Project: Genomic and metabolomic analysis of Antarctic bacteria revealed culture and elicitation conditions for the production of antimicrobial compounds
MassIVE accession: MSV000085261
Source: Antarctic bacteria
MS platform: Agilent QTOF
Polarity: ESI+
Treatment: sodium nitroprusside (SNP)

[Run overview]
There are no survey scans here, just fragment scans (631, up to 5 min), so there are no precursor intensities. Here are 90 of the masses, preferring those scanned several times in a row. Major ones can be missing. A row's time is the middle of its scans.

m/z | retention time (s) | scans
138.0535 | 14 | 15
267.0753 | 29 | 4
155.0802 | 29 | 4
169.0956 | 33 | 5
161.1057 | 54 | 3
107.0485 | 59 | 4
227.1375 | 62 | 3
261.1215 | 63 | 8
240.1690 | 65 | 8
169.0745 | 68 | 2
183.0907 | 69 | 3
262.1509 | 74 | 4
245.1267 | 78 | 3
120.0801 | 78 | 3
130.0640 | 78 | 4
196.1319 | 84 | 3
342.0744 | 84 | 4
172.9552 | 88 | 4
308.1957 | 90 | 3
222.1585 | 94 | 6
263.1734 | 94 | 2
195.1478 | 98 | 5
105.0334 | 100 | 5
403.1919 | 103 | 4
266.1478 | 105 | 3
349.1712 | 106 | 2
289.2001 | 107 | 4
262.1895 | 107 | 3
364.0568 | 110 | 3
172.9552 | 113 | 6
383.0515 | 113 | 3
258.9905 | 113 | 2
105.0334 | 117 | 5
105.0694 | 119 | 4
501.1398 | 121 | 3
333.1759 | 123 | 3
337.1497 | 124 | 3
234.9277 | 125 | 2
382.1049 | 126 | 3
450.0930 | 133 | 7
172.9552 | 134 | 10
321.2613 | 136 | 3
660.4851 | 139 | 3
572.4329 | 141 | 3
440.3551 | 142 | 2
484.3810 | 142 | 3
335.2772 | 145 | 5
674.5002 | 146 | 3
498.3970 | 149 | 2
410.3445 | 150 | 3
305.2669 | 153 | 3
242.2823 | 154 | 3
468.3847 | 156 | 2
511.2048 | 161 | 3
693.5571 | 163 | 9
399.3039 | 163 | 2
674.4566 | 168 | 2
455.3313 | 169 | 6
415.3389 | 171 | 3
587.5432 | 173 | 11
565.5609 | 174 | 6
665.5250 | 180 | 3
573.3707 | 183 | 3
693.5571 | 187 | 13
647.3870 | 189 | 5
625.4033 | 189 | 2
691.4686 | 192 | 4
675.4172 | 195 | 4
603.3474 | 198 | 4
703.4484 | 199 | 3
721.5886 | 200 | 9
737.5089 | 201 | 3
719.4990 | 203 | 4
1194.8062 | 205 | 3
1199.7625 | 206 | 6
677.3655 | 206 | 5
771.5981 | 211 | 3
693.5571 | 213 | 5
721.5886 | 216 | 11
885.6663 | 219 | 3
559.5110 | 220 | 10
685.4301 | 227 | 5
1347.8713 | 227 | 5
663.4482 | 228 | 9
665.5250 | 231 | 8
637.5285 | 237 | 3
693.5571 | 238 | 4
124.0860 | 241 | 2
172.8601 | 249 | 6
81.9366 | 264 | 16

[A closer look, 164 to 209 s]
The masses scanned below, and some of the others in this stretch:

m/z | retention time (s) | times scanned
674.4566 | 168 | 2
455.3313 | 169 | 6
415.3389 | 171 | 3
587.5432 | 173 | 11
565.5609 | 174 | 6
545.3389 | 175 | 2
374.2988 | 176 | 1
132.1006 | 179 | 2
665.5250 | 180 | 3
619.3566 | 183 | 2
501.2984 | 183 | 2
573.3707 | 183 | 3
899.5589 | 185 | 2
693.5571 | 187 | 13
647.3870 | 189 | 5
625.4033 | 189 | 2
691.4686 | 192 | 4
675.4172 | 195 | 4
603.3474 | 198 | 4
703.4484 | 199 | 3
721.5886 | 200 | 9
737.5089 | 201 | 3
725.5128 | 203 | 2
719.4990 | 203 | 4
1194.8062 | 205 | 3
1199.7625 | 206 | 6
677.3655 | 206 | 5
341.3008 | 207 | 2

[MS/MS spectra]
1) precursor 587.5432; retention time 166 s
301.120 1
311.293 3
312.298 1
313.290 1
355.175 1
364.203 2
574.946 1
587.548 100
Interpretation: Best ion formula, uncertain: C36H72N2NaO2+. This ion alone may not settle the call.

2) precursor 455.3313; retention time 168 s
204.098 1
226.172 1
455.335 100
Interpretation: Best ion formula, uncertain: C24H48NaO6+. A better scan would help confirm this.

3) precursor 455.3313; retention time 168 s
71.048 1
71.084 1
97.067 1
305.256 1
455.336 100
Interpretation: Best ion formula, uncertain: C24H48NaO6+. A better scan would help confirm this.

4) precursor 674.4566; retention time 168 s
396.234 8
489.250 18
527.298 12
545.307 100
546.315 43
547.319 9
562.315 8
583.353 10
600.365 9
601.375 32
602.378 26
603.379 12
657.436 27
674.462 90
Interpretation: Likely CC(C)(C)c1cc(CCC(=O)OCC(CO)(CO)COC(=O)CCc2cc(C(C)(C)C)c(O)c(C(C)(C)C)c2)cc(C(C)(C)C)c1O (C39H60O8, [M+NH4]+). Likely class: Benzene and substituted derivatives. A better scan would help confirm this.
Peak formulas, by exact mass:
  396.234 C21H34NO6+
  489.250 C27H37O8+
  545.307 C31H45O8+
  601.375 C35H53O8+ (C4H11N lost)
  657.436 C39H61O8+ (NH3 lost)
  674.462 precursor
Chance of each structure for C39H60O8 [M+NH4]+:
  CC(C)(C)c1cc(CCC(=O)OCC(CO)(CO)COC(=O)CCc2cc(C(C)(C)C)c(O)c(C(C)(C)C)c2)cc(C(C)(C)C)c1O (71%)
  none of these (29%)

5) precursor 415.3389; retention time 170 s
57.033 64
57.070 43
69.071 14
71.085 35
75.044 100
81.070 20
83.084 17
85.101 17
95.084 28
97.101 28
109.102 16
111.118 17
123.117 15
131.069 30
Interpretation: Ion C24H47O5+, likely [M+H]+ of C24H46O5; structure open. Likely class: Glycerolipids.
Peak formulas, by exact mass:
  57.033 C3H5O+
  57.070 C4H9+
  69.071 C5H9+
  71.085 C5H11+
  75.044 C3H7O2+
  81.070 C6H9+
  83.084 C6H11+
  85.101 C6H13+
  95.084 C7H11+
  97.101 C7H13+
  109.102 C8H13+
  123.117 C9H15+
  131.069 C6H11O3+
Chance of each structure for C24H48O6 [M+H-H2O]+:
  3-(2,3-Dihydroxypropoxy)-2-hydroxypropyl stearate, CCCCCCCCCCCCCCCCCC(=O)OCC(O)COCC(O)CO (11%)
  [2-(2,3-dihydroxypropoxy)-3-hydroxypropyl] octadecanoate, CCCCCCCCCCCCCCCCCC(=O)OCC(CO)OCC(O)CO (3%)
  none of these (86%)

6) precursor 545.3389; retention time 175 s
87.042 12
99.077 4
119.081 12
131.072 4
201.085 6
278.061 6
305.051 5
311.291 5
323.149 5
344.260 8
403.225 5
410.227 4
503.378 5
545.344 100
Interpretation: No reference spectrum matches. No formula scored well. By mass alone: 87.042 C4H7O2+.

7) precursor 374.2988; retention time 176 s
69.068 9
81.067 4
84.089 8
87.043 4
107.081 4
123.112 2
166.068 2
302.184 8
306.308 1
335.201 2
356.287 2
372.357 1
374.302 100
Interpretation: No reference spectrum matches. No formula scored well. Mass differences fit H2O to 356.287. By mass alone: 87.043 C4H7O2+, 69.068 C5H9+.

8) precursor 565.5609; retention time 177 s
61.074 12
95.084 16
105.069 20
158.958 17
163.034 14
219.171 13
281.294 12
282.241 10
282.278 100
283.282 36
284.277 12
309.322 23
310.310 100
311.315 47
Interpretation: [M+H]+ of C36H72N2O2; a weak lead is N-[2-(hexadecanoylamino)ethyl]octadecanamide, CCCCCCCCCCCCCCCCCC(=O)NCCNC(=O)CCCCCCCCCCCCCCC or something close to it.
Peak formulas, by exact mass:
  95.084 C7H11+
  105.069 C8H9+
  281.294 C18H37N2+
  282.241 C17H32NO2+
  282.278 C18H36NO+
  309.322 C20H41N2+
  310.310 C20H40NO+

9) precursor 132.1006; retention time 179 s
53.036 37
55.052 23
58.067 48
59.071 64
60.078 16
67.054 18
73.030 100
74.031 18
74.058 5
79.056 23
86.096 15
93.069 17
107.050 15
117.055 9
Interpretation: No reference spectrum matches. No formula scored well. Mass differences fit CH2O2 to 86.096. By mass alone: 86.096 C5H12N+, 74.058 C3H8NO+.

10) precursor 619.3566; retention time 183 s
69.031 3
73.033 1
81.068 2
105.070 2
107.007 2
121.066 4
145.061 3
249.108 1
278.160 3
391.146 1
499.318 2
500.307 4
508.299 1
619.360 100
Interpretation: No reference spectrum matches. No formula scored well. By mass alone: 105.070 C8H9+.

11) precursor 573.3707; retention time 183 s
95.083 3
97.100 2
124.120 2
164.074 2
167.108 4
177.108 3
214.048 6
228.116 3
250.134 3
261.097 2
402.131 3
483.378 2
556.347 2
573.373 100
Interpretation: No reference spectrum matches. No formula scored well. Mass differences fit NH3 to 556.347. By mass alone: 97.100 C7H13+.

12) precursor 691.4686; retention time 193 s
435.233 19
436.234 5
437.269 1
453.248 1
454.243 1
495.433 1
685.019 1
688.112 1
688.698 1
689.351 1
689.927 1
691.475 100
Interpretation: Best ion formula, uncertain: C40H65O9+. The selected precursor is its M+2 isotope peak.

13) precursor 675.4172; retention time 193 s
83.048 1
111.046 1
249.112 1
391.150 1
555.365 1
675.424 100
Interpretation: Best ion formula, uncertain: C40H60NaO7+. A better scan would help confirm this.
Peak formulas, by exact mass:
  249.112 C14H17O4+
  391.150 C22H24NaO5+
  675.424 precursor

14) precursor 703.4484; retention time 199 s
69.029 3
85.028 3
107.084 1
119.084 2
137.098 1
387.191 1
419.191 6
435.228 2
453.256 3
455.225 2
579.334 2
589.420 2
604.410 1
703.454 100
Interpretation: Best ion formula, uncertain: C42H64NaO7+. A better scan would help confirm this.

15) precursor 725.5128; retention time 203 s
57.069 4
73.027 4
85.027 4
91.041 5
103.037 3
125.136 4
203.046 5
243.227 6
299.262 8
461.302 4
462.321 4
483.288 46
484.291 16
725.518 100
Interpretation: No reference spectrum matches. No formula scored well. By mass alone: 103.037 C4H7O3+, 73.027 C3H5O2+, 57.069 C4H9+.

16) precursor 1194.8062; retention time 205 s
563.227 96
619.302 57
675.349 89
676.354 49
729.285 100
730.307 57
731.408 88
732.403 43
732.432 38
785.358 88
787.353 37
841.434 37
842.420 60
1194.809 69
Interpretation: Best ion formula, uncertain: C73H112NO12+. This ion alone may not settle the call.
Peak formulas, by exact mass:
  675.349 C40H51O9+
  729.285 C41H45O12+
  731.408 C44H59O9+
  732.403 C43H58NO9+
  732.432 C40H62NO11+
  785.358 C45H53O12+
  1194.809 precursor

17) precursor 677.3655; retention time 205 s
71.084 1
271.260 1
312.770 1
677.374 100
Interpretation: Best ion formula, uncertain: C41H49N4O5+. A better scan would help confirm this.
Peak formulas, by exact mass:
  71.084 C5H11+
  271.260 C17H35O2+
  677.374 precursor

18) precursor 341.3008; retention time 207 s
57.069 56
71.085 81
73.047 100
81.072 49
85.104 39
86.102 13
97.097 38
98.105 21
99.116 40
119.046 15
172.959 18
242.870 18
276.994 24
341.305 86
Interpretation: Ion formula C21H41O3+; adduct and structure open. A better scan would help confirm this.

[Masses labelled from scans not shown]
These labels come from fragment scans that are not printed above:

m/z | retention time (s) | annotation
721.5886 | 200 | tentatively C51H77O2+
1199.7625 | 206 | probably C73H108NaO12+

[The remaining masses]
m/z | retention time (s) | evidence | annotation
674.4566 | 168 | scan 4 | likely CC(C)(C)c1cc(CCC(=O)OCC(CO)(CO)COC(=O)CCc2cc(C(C)(C)C)c(O)c(C(C)(C)C)c2)cc(C(C)(C)C)c1O, C39H60O8 [M+NH4]+, usually a lab contaminant
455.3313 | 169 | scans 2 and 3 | tentatively C24H48NaO6+
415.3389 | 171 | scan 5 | probably C24H46O5 [M+H]+
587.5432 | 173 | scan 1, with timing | probably [M+Na]+ of the molecule that gives 565.5609 (tentatively N-[2-(hexadecanoylamino)ethyl]octadecanamide or an isomer), usually a lab contaminant
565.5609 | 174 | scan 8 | tentatively N-[2-(hexadecanoylamino)ethyl]octadecanamide or an isomer, C36H72N2O2 [M+H]+, usually a lab contaminant
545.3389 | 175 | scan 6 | unassigned
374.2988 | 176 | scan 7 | unassigned
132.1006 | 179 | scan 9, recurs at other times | unassigned (perhaps background, or a peak's tail)
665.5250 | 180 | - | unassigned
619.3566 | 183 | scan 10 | unassigned
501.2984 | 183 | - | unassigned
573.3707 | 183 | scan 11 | unassigned
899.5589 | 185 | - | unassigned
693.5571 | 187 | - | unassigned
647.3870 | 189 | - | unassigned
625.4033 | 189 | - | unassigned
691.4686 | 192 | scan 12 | perhaps an isotope peak of C40H65O9+
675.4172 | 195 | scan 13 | tentatively C40H60NaO7+
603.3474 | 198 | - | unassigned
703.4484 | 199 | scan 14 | tentatively C42H64NaO7+
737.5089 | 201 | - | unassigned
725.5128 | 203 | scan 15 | unassigned
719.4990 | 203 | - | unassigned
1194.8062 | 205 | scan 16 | tentatively C73H112NO12+
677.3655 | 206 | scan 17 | tentatively C41H49N4O5+
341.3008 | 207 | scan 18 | probably C21H41O3+

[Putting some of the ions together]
- At 174 s, 2 masses probably come from one molecule, tentatively N-[2-(hexadecanoylamino)ethyl]octadecanamide or an isomer (C36H72N2O2), usually a lab contaminant: 565.5609 [M+H]+ and 587.5432 [M+Na]+.